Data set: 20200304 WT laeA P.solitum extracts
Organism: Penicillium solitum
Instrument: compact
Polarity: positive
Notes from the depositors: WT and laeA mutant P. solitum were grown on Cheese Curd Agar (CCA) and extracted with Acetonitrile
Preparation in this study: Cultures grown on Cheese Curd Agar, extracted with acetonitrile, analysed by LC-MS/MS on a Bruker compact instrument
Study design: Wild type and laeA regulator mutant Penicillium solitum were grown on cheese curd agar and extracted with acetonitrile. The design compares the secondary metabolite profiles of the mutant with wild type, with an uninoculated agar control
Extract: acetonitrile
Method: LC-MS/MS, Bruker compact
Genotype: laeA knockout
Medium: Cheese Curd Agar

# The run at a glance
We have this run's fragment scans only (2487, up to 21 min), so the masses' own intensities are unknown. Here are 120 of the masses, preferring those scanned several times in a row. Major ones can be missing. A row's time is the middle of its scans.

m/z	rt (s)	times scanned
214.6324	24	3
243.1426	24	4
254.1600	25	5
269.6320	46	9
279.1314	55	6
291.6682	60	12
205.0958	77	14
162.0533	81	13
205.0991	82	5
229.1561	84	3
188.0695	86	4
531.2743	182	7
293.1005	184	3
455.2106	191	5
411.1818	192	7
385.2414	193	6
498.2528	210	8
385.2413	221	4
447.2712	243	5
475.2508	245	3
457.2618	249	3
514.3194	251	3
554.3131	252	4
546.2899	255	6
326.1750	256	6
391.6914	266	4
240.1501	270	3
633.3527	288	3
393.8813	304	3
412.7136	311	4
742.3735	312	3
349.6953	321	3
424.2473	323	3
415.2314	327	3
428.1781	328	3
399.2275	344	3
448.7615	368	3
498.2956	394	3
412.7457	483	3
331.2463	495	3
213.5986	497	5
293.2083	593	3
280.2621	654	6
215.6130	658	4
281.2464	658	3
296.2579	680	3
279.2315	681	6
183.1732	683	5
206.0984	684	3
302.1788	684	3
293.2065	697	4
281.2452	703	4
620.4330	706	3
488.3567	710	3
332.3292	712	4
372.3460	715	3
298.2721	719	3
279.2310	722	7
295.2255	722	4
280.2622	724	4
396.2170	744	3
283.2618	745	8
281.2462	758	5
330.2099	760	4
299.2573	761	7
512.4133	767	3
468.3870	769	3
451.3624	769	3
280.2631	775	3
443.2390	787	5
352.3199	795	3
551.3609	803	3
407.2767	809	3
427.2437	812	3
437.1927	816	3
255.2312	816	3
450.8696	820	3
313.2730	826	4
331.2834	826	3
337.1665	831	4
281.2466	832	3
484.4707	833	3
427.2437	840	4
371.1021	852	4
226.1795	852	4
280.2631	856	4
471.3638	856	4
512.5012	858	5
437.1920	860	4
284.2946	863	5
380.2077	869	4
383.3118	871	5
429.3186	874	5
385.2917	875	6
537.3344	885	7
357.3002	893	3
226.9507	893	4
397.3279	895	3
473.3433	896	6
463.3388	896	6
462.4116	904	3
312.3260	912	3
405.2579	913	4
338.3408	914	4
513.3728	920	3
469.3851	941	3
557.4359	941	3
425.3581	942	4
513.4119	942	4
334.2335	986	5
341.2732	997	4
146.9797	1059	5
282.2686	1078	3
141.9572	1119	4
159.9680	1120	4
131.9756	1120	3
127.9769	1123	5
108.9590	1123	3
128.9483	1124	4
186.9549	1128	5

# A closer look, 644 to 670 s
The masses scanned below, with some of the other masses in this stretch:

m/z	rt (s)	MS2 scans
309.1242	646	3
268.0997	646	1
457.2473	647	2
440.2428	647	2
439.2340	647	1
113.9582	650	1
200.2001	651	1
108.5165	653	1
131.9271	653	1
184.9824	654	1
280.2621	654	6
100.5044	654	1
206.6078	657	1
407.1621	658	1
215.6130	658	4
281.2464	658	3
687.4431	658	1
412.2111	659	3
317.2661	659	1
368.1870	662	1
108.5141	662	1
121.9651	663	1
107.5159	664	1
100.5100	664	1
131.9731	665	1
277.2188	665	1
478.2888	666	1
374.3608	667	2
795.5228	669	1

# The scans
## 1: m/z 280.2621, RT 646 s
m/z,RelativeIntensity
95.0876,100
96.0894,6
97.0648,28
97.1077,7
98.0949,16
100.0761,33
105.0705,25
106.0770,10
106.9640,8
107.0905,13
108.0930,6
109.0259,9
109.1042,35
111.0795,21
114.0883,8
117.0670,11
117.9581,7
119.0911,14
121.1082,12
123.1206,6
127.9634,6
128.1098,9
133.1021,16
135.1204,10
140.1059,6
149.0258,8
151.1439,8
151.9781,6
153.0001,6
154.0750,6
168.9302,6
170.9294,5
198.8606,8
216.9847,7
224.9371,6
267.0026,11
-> Tentative composition C18H34NO+. A better scan would help confirm this. Some main peaks are unassigned, so the spectrum may be mixed.

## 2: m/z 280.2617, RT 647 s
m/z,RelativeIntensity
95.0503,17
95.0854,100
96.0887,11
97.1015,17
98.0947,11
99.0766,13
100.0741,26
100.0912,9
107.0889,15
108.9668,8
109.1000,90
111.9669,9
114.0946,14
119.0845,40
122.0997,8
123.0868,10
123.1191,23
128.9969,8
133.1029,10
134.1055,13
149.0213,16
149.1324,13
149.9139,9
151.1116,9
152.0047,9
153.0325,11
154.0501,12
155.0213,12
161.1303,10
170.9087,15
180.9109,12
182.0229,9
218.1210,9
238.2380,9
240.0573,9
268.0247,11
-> Tentative composition C18H34NO+. A better scan would help confirm this.
Assigned peaks: 95.0503 C6H7O+ | 95.0854 C7H11+ | 97.1015 C7H13+ | 98.0947 C6H12N+ | 100.0741 C5H10NO+ | 109.1000 C8H13+ | 119.0845 C9H11+ | 133.1029 C10H13+ | 149.1324 C11H17+ | 151.1116 C10H15O+

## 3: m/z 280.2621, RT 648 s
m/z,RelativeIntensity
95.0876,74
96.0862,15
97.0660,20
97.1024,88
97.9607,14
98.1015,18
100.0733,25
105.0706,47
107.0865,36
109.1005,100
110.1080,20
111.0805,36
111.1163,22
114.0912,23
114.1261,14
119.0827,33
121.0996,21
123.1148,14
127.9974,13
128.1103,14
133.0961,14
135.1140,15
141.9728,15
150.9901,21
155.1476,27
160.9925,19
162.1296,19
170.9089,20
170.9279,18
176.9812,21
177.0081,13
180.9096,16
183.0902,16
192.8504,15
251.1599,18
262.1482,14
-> Tentative composition C18H34NO+. Some main peaks are unassigned, so the spectrum may be mixed.

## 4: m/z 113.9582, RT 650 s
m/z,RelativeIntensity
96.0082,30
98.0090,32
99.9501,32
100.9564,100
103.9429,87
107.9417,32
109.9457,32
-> Reads as inorganic or metal-containing ion.

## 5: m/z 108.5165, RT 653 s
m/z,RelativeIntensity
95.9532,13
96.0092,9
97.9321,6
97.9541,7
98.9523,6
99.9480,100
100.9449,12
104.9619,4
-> Reads as inorganic or metal-containing ion.

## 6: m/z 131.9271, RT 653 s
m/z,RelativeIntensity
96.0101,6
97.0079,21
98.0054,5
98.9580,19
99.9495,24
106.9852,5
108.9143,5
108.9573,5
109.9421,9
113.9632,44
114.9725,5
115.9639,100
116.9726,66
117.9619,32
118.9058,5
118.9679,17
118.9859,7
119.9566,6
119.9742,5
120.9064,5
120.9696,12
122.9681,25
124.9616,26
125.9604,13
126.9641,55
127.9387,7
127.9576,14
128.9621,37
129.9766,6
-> Reads as inorganic or metal-containing ion.

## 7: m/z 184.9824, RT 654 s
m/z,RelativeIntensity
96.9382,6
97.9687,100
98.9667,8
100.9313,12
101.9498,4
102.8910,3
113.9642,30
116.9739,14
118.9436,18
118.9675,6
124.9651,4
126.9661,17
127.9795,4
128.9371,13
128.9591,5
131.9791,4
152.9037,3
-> Reads as inorganic or metal-containing ion.

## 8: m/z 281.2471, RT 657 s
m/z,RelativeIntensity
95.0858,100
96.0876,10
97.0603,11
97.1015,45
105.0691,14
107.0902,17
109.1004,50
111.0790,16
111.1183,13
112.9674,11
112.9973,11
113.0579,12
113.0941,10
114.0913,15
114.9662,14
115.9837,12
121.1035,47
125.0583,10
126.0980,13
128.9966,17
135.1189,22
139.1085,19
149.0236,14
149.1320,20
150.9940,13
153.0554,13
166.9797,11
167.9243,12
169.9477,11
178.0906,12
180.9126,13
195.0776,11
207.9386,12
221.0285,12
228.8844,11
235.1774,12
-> Tentative composition C18H33O2+. Some main peaks are unassigned, so the spectrum may be mixed.

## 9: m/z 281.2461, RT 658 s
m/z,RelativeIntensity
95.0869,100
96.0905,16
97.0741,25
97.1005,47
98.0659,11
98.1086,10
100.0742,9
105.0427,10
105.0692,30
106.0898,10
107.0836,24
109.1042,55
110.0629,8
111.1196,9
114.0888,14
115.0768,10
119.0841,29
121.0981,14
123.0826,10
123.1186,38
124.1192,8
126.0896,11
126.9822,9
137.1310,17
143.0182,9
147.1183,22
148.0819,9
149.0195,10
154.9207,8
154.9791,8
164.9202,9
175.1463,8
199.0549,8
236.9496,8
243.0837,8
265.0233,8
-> Tentative composition C18H33O2+.
Assigned peaks: 95.0869 C7H11+ | 97.1005 C7H13+ | 105.0692 C8H9+ | 115.0768 C6H11O2+ | 119.0841 C9H11+ | 123.1186 C9H15+ | 137.1310 C10H17+ | 147.1183 C11H15+

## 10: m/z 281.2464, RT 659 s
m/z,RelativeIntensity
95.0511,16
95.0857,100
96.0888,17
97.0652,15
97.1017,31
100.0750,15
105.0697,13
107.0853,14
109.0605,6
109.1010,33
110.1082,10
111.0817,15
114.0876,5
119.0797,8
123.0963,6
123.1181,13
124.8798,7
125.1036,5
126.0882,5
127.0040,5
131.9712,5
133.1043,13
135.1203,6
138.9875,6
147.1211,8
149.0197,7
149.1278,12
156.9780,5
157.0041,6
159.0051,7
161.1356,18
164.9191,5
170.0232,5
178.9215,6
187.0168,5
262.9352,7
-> Tentative composition C18H33O2+.
Assigned peaks: 95.0511 C6H7O+ | 95.0857 C7H11+ | 97.0652 C6H9O+ | 97.1017 C7H13+ | 105.0697 C8H9+ | 107.0853 C8H11+ | 109.1010 C8H13+ | 111.0817 C7H11O+ | 123.1181 C9H15+

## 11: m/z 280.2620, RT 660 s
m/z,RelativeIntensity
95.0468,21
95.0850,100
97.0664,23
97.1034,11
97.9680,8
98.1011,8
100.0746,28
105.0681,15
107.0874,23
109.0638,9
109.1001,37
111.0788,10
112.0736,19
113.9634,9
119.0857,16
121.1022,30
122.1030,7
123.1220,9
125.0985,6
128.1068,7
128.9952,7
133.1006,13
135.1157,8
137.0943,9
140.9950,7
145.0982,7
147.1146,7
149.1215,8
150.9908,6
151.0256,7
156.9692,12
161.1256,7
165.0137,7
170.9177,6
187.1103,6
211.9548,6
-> Tentative composition C18H34NO+.
Assigned peaks: 95.0850 C7H11+ | 97.0664 C6H9O+ | 100.0746 C5H10NO+ | 105.0681 C8H9+ | 107.0874 C8H11+ | 109.0638 C7H9O+ | 109.1001 C8H13+ | 111.0788 C7H11O+ | 119.0857 C9H11+ | 121.1022 C9H13+ | 128.1068 C7H14NO+ | 133.1006 C10H13+ | 135.1157 C10H15+ | 137.0943 C9H13O+

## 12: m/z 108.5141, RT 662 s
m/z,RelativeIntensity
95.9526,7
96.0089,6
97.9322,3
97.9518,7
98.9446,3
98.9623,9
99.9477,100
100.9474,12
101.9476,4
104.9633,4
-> Reads as inorganic or metal-containing ion.

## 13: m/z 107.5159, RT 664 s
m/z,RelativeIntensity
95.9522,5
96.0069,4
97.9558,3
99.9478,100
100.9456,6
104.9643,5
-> Reads as inorganic or metal-containing ion.

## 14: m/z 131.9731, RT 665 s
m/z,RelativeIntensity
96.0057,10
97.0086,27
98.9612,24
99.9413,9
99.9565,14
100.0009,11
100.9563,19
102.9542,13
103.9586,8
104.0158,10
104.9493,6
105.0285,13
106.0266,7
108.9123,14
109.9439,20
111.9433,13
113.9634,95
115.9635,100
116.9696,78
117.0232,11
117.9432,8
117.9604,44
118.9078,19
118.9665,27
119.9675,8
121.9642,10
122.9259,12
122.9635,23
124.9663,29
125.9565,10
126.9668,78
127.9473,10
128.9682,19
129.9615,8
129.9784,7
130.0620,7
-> Reads as inorganic or metal-containing ion.

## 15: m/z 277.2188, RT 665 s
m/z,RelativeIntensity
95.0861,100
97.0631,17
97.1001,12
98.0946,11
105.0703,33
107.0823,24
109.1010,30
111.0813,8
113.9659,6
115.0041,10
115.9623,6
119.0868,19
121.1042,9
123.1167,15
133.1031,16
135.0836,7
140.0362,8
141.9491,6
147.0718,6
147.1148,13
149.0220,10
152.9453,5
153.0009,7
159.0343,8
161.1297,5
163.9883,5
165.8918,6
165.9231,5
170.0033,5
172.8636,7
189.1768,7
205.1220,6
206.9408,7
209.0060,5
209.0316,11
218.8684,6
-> Tentative composition C18H29O2+.
Assigned peaks: 95.0861 C7H11+ | 97.0631 C6H9O+ | 97.1001 C7H13+ | 105.0703 C8H9+ | 109.1010 C8H13+ | 111.0813 C7H11O+ | 119.0868 C9H11+ | 123.1167 C9H15+ | 133.1031 C10H13+ | 205.1220 C13H17O2+
Ranked candidates for C18H28O2 [M+H]+: 19-Nor-5-androstenediol, CC12CCC3C4CCC(O)CC4=CCC3C1CCC2O, p=0.11 | Bolandiol, CC12CCC3C4CCC(O)C=C4CCC3C1CCC2O, p=0.09 | something else, p=0.80

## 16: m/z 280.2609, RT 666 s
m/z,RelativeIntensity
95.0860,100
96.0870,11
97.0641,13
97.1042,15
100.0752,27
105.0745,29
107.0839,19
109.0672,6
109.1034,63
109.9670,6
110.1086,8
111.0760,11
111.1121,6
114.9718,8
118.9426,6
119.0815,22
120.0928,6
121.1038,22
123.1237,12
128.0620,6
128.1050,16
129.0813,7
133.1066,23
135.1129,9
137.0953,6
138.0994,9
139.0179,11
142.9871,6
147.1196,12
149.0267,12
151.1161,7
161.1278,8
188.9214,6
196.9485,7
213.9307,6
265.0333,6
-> Tentative composition C18H34NO+. A better scan would help confirm this. Some main peaks are unassigned, so the spectrum may be mixed.

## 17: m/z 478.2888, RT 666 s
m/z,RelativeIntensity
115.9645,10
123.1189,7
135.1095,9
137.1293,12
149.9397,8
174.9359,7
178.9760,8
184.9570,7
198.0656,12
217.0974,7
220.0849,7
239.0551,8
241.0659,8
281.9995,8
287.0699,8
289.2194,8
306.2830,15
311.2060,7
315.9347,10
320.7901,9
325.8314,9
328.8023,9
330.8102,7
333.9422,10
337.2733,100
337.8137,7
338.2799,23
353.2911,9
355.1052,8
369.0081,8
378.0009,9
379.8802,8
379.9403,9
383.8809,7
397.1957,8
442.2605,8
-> Tentatively the lipid LPE 18:2 (C23H44NO7P, [M+H]+).
Assigned peaks: 217.0974 C10H18O3P+ | 337.2733 C21H37O3+ | 338.2799 C17H41NO3P+

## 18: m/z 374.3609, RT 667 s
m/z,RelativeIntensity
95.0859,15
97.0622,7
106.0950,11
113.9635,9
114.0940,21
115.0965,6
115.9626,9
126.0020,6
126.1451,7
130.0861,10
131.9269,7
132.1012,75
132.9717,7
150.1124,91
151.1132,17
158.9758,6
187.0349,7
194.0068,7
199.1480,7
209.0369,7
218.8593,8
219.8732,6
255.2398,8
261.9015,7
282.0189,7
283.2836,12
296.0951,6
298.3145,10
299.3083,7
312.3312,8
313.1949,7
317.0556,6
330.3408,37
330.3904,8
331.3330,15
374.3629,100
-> Tentative composition C22H48NO3+.
Assigned peaks: 95.0859 C7H11+ | 130.0861 C6H12NO2+ | 132.1012 C6H14NO2+ | 150.1124 C6H16NO3+ | 374.3629 C22H48NO3+ precursor
Ranked candidates for C22H48NO3 [M]+: hexadecyl-tris(2-hydroxyethyl)azanium, CCCCCCCCCCCCCCCC[N+](CCO)(CCO)CCO, p=0.14 | something else, p=0.86

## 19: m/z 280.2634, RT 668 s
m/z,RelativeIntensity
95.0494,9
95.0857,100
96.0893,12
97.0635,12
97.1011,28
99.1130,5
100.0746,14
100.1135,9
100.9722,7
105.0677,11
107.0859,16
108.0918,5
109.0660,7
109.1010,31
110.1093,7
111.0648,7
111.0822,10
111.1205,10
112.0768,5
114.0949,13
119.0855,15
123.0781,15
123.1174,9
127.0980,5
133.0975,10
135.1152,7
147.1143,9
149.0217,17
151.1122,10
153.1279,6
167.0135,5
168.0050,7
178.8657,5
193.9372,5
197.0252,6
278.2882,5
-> Tentative composition C18H34NO+.
Assigned peaks: 95.0494 C6H7O+ | 95.0857 C7H11+ | 97.0635 C6H9O+ | 97.1011 C7H13+ | 100.0746 C5H10NO+ | 100.1135 C6H14N+ | 107.0859 C8H11+ | 109.0660 C7H9O+ | 109.1010 C8H13+ | 111.0822 C7H11O+ | 112.0768 C6H10NO+ | 119.0855 C9H11+ | 123.1174 C9H15+ | 135.1152 C10H15+ | 151.1122 C10H15O+ | 153.1279 C10H17O+

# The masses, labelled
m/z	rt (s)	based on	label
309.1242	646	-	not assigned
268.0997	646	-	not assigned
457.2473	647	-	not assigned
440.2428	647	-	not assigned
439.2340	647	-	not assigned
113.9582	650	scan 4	probably an inorganic or metal-containing ion
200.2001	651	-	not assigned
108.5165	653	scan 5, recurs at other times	probably an inorganic or metal-containing ion (perhaps background, or a peak's tail)
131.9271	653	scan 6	probably an inorganic or metal-containing ion
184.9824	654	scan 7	probably an inorganic or metal-containing ion
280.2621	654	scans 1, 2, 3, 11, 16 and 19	tentatively C18H34NO+ (the spectrum may be mixed)
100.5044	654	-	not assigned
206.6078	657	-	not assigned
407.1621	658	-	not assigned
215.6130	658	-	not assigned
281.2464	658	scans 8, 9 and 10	tentatively C18H33O2+ (the spectrum may be mixed)
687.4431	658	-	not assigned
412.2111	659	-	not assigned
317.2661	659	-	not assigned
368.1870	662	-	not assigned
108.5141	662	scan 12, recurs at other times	probably an inorganic or metal-containing ion (perhaps background, or a peak's tail)
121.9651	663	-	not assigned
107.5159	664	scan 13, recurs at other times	probably an inorganic or metal-containing ion (perhaps background, or a peak's tail)
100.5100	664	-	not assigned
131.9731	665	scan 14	probably an inorganic or metal-containing ion
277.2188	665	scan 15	tentatively C18H29O2+
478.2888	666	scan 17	tentatively LPE 18:2, C23H44NO7P [M+H]+
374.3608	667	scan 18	tentatively C22H48NO3+
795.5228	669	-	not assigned